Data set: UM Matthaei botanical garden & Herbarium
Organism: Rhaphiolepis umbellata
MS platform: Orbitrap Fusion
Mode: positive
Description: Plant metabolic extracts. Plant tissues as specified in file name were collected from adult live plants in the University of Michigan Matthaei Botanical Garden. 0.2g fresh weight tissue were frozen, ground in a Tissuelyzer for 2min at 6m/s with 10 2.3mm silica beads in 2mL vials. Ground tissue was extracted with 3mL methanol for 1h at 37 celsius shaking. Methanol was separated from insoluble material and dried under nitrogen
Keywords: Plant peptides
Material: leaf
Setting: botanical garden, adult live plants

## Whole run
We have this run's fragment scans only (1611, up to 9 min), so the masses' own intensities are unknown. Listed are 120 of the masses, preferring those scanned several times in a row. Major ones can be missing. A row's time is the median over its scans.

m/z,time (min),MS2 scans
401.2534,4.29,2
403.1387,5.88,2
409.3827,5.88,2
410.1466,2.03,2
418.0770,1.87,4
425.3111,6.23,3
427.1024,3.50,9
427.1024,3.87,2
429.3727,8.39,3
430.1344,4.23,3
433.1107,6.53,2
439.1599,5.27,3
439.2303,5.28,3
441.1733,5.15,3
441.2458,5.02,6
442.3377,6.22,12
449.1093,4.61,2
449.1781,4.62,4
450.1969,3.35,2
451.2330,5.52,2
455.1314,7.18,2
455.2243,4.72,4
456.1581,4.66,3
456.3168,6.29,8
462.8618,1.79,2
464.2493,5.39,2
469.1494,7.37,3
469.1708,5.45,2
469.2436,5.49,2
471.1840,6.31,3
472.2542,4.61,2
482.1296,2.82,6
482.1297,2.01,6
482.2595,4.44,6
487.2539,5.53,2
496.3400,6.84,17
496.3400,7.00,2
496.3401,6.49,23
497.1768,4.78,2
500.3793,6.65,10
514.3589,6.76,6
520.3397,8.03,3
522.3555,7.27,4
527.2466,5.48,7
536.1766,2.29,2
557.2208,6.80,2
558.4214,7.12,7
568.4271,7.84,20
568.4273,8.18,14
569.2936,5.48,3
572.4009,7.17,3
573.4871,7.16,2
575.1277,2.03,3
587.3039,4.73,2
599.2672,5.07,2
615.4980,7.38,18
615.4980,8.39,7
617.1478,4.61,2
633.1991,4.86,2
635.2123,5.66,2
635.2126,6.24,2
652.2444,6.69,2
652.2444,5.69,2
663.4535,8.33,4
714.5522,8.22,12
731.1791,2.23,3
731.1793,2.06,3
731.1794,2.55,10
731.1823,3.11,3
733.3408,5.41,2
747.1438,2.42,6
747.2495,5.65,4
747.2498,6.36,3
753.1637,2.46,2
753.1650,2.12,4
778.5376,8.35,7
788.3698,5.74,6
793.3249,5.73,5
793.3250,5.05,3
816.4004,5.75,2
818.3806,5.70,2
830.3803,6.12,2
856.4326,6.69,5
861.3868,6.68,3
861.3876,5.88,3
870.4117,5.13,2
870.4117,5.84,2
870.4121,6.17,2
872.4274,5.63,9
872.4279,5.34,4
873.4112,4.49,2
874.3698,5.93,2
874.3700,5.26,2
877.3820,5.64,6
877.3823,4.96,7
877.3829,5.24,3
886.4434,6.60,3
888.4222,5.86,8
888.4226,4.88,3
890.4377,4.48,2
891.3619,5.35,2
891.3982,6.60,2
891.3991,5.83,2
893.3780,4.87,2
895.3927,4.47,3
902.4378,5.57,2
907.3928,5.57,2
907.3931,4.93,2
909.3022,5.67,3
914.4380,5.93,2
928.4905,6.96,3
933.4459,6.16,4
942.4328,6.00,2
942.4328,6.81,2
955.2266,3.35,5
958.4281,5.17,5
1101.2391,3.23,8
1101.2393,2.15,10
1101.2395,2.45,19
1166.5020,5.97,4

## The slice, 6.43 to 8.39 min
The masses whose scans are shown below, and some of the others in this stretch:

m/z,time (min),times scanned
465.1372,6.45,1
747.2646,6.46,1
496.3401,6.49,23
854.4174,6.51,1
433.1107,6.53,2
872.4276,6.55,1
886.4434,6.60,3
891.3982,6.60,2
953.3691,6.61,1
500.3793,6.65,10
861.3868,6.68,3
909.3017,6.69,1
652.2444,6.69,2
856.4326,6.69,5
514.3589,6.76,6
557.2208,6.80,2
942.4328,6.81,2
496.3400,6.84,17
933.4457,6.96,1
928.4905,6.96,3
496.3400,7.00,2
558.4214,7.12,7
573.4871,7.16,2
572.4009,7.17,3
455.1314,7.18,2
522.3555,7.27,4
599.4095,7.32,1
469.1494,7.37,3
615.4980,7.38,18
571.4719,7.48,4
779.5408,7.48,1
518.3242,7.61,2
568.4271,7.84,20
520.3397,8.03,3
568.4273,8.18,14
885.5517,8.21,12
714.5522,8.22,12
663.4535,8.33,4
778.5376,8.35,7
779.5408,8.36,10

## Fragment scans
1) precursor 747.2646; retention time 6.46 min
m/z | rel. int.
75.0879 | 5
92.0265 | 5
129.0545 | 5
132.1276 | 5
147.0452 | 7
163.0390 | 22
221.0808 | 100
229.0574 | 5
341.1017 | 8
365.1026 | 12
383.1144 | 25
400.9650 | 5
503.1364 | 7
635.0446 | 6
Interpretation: Candidate ion formulas, none certain: C28H47N2O21+, score 0.31.

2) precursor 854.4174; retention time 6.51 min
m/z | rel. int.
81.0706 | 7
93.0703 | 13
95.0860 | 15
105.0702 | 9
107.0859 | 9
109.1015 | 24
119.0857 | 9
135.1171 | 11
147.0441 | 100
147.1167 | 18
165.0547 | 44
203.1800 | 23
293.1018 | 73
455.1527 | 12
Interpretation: Tentative composition C42H64NO17+. This ion alone may not settle the call.
Assigned peaks:
  455.1527 C31H21NO3+•
  293.1018 C15H17O6+
  203.1800 C15H23+
  165.0547 C9H9O3+
  147.1167 C11H15+
  147.0441 C9H7O2+
  135.1171 C10H15+
  119.0857 C9H11+
  109.1015 C8H13+
  107.0859 C8H11+
  105.0702 C8H9+
  95.0860 C7H11+
  93.0703 C7H9+
  81.0706 C6H9+

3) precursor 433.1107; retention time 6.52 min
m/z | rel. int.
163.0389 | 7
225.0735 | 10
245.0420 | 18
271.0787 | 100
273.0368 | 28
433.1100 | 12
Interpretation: Likely formula C19H22O10 ([M+Na]+, ion C19H22NaO10+).
Assigned peaks:
  433.1100 C19H22NaO10+ (precursor)
  273.0368 C12H10NaO6+
  271.0787 C10H16NaO7+
  245.0420 C11H10NaO5+
  225.0735 C9H14NaO5+
  163.0389 C9H7O3+

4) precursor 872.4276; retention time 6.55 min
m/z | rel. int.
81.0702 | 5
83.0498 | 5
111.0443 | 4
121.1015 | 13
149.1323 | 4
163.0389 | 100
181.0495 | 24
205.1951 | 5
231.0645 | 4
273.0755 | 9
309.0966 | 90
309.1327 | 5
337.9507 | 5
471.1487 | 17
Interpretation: Low-mass fragments fit 121.1015 C9H13+, 81.0702 C6H9+.

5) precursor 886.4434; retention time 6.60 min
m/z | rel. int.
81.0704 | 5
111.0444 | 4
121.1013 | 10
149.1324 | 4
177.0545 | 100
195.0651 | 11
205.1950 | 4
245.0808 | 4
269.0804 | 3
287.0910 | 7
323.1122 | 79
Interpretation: Likely formula C43H64O18 ([M+NH4]+, ion C43H68NO18+). Likely class: Prenol lipids.
Assigned peaks:
  323.1122 C16H19O7+
  287.0910 C16H15O5+
  205.1950 C15H25+
  195.0651 C10H11O4+
  177.0545 C10H9O3+
  149.1324 C11H17+
  121.1013 C9H13+
  81.0704 C6H9+

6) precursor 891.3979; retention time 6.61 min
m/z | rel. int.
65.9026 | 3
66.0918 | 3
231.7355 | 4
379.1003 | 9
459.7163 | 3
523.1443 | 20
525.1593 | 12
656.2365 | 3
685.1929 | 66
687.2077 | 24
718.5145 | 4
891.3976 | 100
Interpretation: Appears at about the same time as scan 5, and the two masses fit one molecule, C43H64O18, as [M+NH4]+ there and [M+Na]+ here. The ion is then C43H64NaO18+.

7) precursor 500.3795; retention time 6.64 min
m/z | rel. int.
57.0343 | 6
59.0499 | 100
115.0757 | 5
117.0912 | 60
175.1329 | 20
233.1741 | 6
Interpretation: Likely PPG (8), CC(O)COC(C)COC(C)COC(C)COC(C)COC(C)COC(C)COC(C)CO (C24H50O9, [M+NH4]+). Likely class: Organooxygen compounds.
Assigned peaks:
  233.1741 C12H25O4+
  175.1329 C9H19O3+
  117.0912 C6H13O2+
  115.0757 C6H11O2+
  59.0499 C3H7O+
  57.0343 C3H5O+
Ranked candidates for C24H50O9 [M+NH4]+:
  PPG (8), CC(O)COC(C)COC(C)COC(C)COC(C)COC(C)COC(C)COC(C)CO: 0.72
  CC(O)COC(C)COC(C)COC(C)COCC(C)OCC(C)OCC(C)OCC(C)O: 0.06
  other: 0.22

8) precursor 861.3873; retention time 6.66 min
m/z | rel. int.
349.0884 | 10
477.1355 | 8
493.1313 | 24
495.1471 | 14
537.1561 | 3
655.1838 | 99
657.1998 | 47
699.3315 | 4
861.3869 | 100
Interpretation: Likely formula C42H62O17 ([M+Na]+, ion C42H62NaO17+).
Assigned peaks:
  861.3869 C42H62NaO17+ (precursor)
  657.1998 C27H38NaO17+
  655.1838 C27H36NaO17+
  495.1471 C21H28NaO12+
  493.1313 C21H26NaO12+
  477.1355 C21H26NaO11+

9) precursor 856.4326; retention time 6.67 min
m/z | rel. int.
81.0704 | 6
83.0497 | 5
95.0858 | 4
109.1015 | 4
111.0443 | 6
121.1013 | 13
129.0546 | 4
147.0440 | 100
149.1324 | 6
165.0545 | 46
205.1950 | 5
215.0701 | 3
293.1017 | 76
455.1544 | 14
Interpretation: Comes out with scan 8, and together they fit one molecule, C42H62O17, as [M+Na]+ there and [M+NH4]+ here. That would make the ion C42H66NO17+.
Assigned peaks:
  455.1544 C21H27O11+
  293.1017 C15H17O6+
  205.1950 C15H25+
  165.0545 C9H9O3+
  149.1324 C11H17+
  147.0440 C9H7O2+
  121.1013 C9H13+
  111.0443 C6H7O2+
  83.0497 C5H7O+
  81.0704 C6H9+

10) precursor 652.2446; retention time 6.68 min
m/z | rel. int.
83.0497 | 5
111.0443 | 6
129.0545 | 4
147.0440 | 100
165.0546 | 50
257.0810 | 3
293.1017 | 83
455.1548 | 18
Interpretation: Likely formula C27H38O17 ([M+NH4]+, ion C27H42NO17+). Likely class: Cinnamic acids and derivatives.
Assigned peaks:
  455.1548 C21H27O11+
  293.1017 C15H17O6+
  165.0546 C9H9O3+
  147.0440 C9H7O2+
  111.0443 C6H7O2+
  83.0497 C5H7O+

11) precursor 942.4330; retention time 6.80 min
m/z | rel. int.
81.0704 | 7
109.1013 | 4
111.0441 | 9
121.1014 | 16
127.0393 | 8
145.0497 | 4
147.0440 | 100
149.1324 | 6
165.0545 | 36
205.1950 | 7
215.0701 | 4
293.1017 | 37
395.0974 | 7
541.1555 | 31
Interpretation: Tentative composition C45H68NO20+.
Assigned peaks:
  541.1555 C24H29O14+
  395.0974 C18H19O10+
  293.1017 C15H17O6+
  215.0701 C13H11O3+
  205.1950 C15H25+
  165.0545 C9H9O3+
  149.1324 C11H17+
  147.0440 C9H7O2+
  145.0497 C6H9O4+
  127.0393 C6H7O3+
  121.1014 C9H13+
  111.0441 C6H7O2+
  109.1013 C8H13+
  81.0704 C6H9+

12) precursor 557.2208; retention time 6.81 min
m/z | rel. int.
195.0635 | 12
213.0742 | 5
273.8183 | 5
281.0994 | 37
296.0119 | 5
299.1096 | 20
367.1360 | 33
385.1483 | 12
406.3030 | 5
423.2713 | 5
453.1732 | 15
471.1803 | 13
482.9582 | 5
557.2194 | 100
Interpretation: Likely CC(O)CC(=O)OC(C)CC(=O)OC(C)CC(=O)OC(C)CC(=O)OC(C)CC(=O)OC(C)CC(=O)O (C24H38O13, [M+Na]+). Likely class: Carboxylic acids and derivatives.
Assigned peaks:
  557.2194 C24H38NaO13+ (precursor)
  453.1732 C20H30NaO10+
  367.1360 C16H24NaO8+
  299.1096 C12H20NaO7+
  281.0994 C12H18NaO6+
  213.0742 C8H14NaO5+
  195.0635 C8H12NaO4+
Ranked candidates for C24H38O13 [M+Na]+:
  CC(O)CC(=O)OC(C)CC(=O)OC(C)CC(=O)OC(C)CC(=O)OC(C)CC(=O)OC(C)CC(=O)O: 0.77
  other: 0.23

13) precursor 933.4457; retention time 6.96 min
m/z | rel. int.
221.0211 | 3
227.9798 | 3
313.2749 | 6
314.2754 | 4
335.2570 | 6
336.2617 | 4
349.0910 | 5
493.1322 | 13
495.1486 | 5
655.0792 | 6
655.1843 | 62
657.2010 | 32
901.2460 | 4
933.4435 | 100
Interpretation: Tentative composition C46H70NaO18+. This ion alone may not settle the call.
Assigned peaks:
  933.4435 C46H70NaO18+ (precursor)
  655.1843 C27H36NaO17+
  493.1322 C21H26NaO12+
  335.2570 C19H36NaO3+
  313.2749 C19H37O3+

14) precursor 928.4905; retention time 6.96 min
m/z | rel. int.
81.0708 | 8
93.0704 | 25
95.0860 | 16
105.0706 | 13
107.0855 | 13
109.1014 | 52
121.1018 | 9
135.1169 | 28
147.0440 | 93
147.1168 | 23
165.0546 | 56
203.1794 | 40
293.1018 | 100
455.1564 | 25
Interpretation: Tentative composition C46H74NO18+.
Assigned peaks:
  455.1564 C21H27O11+
  293.1018 C15H17O6+
  203.1794 C15H23+
  165.0546 C9H9O3+
  147.1168 C11H15+
  147.0440 C9H7O2+
  135.1169 C10H15+
  121.1018 C9H13+
  109.1014 C8H13+
  107.0855 C8H11+
  105.0706 C8H9+
  95.0860 C7H11+
  93.0704 C7H9+
  81.0708 C6H9+

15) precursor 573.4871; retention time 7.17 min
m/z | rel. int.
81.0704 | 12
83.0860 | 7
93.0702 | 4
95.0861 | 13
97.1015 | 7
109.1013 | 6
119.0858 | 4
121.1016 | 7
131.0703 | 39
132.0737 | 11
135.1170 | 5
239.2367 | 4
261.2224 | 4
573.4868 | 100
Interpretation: Tentative composition C37H65O4+.
Assigned peaks:
  573.4868 C37H65O4+ (precursor)
  261.2224 C18H29O+
  239.2367 C16H31O+
  135.1170 C10H15+
  131.0703 C6H11O3+
  121.1016 C9H13+
  119.0858 C9H11+
  109.1013 C8H13+
  97.1015 C7H13+
  95.0861 C7H11+
  93.0702 C7H9+
  83.0860 C6H11+
  81.0704 C6H9+

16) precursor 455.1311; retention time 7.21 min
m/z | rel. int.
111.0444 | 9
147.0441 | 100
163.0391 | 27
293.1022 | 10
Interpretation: Ion formula C24H23O9+; adduct and structure open. Likely class: Cinnamic acids and derivatives.
Assigned peaks:
  293.1022 C15H17O6+
  163.0391 C9H7O3+
  147.0441 C9H7O2+
  111.0444 C6H7O2+

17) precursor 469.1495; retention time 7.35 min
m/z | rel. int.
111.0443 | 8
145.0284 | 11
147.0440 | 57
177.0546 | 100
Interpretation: Ion formula C25H25O9+; adduct and structure open. Likely class: Cinnamic acids and derivatives.
Assigned peaks:
  177.0546 C10H9O3+
  147.0440 C9H7O2+
  145.0284 C9H5O2+
  111.0443 C6H7O2+

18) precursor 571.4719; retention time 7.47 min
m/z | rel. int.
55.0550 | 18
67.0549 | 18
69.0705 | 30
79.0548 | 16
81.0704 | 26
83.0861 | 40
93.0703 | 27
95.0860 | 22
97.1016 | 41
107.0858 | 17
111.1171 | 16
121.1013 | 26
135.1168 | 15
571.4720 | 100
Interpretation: Tentative composition C37H63O4+.
Assigned peaks:
  571.4720 C37H63O4+ (precursor)
  135.1168 C10H15+
  121.1013 C9H13+
  111.1171 C8H15+
  107.0858 C8H11+
  97.1016 C7H13+
  95.0860 C7H11+
  93.0703 C7H9+
  83.0861 C6H11+
  81.0704 C6H9+
  79.0548 C6H7+
  69.0705 C5H9+
  67.0549 C5H7+
  55.0550 C4H7+

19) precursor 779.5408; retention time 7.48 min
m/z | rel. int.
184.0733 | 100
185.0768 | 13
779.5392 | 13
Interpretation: Probably PC 36:6, C44H76NO8P, as [M+H]+. The selected precursor is its M+1 isotope peak.

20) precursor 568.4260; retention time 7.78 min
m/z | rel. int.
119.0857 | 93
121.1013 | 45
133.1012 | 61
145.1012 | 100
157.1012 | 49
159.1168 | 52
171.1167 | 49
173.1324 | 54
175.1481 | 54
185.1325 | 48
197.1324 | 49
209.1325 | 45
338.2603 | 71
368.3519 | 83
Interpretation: Low-mass fragments fit 173.1324 C13H17+, 171.1167 C13H15+, 159.1168 C12H15+, 157.1012 C12H13+, 145.1012 C11H13+, 133.1012 C10H13+, 121.1013 C9H13+, 119.0857 C9H11+.

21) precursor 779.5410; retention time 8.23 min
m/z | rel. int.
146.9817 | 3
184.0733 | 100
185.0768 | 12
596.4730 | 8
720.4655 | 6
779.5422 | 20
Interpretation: Probably PC 36:6, C44H76NO8P, as [M+H]+. The selected precursor is its M+1 isotope peak.

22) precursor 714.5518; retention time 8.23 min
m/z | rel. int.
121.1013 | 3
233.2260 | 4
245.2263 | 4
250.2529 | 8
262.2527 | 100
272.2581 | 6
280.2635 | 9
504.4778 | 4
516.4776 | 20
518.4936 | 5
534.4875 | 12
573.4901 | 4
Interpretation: A weak lead: HexCer 34:2;O3, C40H75NO9, [M+H]+.
Assigned peaks:
  573.4901 C37H65O4+
  534.4875 C34H64NO3+
  518.4936 C34H64NO2+
  516.4776 C34H62NO2+
  504.4778 C33H62NO2+
  280.2635 C18H34NO+
  272.2581 C16H34NO2+
  262.2527 C18H32N+
  250.2529 C17H32N+
  233.2260 C17H29+

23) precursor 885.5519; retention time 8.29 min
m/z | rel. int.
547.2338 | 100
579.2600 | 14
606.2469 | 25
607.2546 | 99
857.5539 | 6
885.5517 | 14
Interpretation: Tentatively Pheophytin-b, C=Cc1c(C)c2cc3nc(c4c5[nH]c(cc6nc(cc1[nH]2)C(C=O)=C6CC)c(C)c5C(=O)C4C(=O)OC)C(CCC(=O)OCC=C(C)CCCC(C)CCCC(C)CCCC(C)C)C3C or a related isomer (C55H72N4O6, [M+H]+). Likely class: Tetrapyrroles and derivatives.
Assigned peaks:
  885.5517 C55H73N4O6+ (precursor)
  607.2546 C35H35N4O6+
  606.2469 C35H34N4O6+•
  579.2600 C34H35N4O5+
  547.2338 C33H31N4O4+

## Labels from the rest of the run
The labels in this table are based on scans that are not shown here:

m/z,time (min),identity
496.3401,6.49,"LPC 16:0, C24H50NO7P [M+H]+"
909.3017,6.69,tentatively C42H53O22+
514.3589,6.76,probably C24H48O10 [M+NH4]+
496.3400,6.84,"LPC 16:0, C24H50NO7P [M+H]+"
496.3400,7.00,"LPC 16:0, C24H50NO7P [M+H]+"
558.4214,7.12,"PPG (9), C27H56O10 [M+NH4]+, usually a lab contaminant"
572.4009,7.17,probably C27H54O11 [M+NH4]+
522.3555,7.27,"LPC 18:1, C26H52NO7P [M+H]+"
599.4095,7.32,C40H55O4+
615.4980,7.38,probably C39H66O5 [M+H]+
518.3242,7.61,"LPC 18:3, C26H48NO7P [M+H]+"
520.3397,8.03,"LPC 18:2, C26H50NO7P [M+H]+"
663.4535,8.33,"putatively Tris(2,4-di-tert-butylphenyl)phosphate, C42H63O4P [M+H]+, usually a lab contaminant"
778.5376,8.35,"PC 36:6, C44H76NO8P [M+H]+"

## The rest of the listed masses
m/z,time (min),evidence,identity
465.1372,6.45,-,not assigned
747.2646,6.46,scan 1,not assigned
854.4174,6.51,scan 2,tentatively C42H64NO17+
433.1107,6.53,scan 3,probably C19H22O10 [M+Na]+
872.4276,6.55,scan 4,not assigned
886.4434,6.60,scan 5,probably C43H64O18 [M+NH4]+
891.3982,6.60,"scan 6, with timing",probably [M+Na]+ of the molecule that gives 886.4434 (C43H64O18)
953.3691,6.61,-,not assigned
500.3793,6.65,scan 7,"likely PPG (8), C24H50O9 [M+NH4]+, usually a lab contaminant"
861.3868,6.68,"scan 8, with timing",probably [M+Na]+ of the molecule that gives 856.4326 (C42H62O17)
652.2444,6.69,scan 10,probably C27H38O17 [M+NH4]+
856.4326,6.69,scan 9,probably C42H62O17 [M+NH4]+
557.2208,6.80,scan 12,"likely CC(O)CC(=O)OC(C)CC(=O)OC(C)CC(=O)OC(C)CC(=O)OC(C)CC(=O)OC(C)CC(=O)O, C24H38O13 [M+Na]+, usually a lab contaminant"
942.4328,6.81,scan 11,tentatively C45H68NO20+
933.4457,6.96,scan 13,tentatively C46H70NaO18+
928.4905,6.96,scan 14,tentatively C46H74NO18+
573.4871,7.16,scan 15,tentatively C37H65O4+
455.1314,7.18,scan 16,C24H23O9+
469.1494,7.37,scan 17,C25H25O9+
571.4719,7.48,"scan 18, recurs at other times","tentatively C37H63O4+ (perhaps background, or a peak's tail)"
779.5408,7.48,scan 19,perhaps an isotope peak of C44H77NO8P+
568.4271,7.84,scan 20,not assigned
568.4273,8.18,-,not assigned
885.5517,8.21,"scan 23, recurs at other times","tentatively Pheophytin-b or an isomer, C55H72N4O6 [M+H]+ (perhaps background, or a peak's tail)"
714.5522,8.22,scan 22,"tentatively HexCer 34:2;O3, C40H75NO9 [M+H]+"
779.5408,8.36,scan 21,perhaps an isotope peak of C44H77NO8P+

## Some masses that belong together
- At 6.60 min, 2 masses probably come from one molecule, C43H64O18: 886.4434 [M+NH4]+ and 891.3982 [M+Na]+.
- At 6.69 min, 2 masses probably come from one molecule, C42H62O17: 856.4326 [M+NH4]+ and 861.3868 [M+Na]+.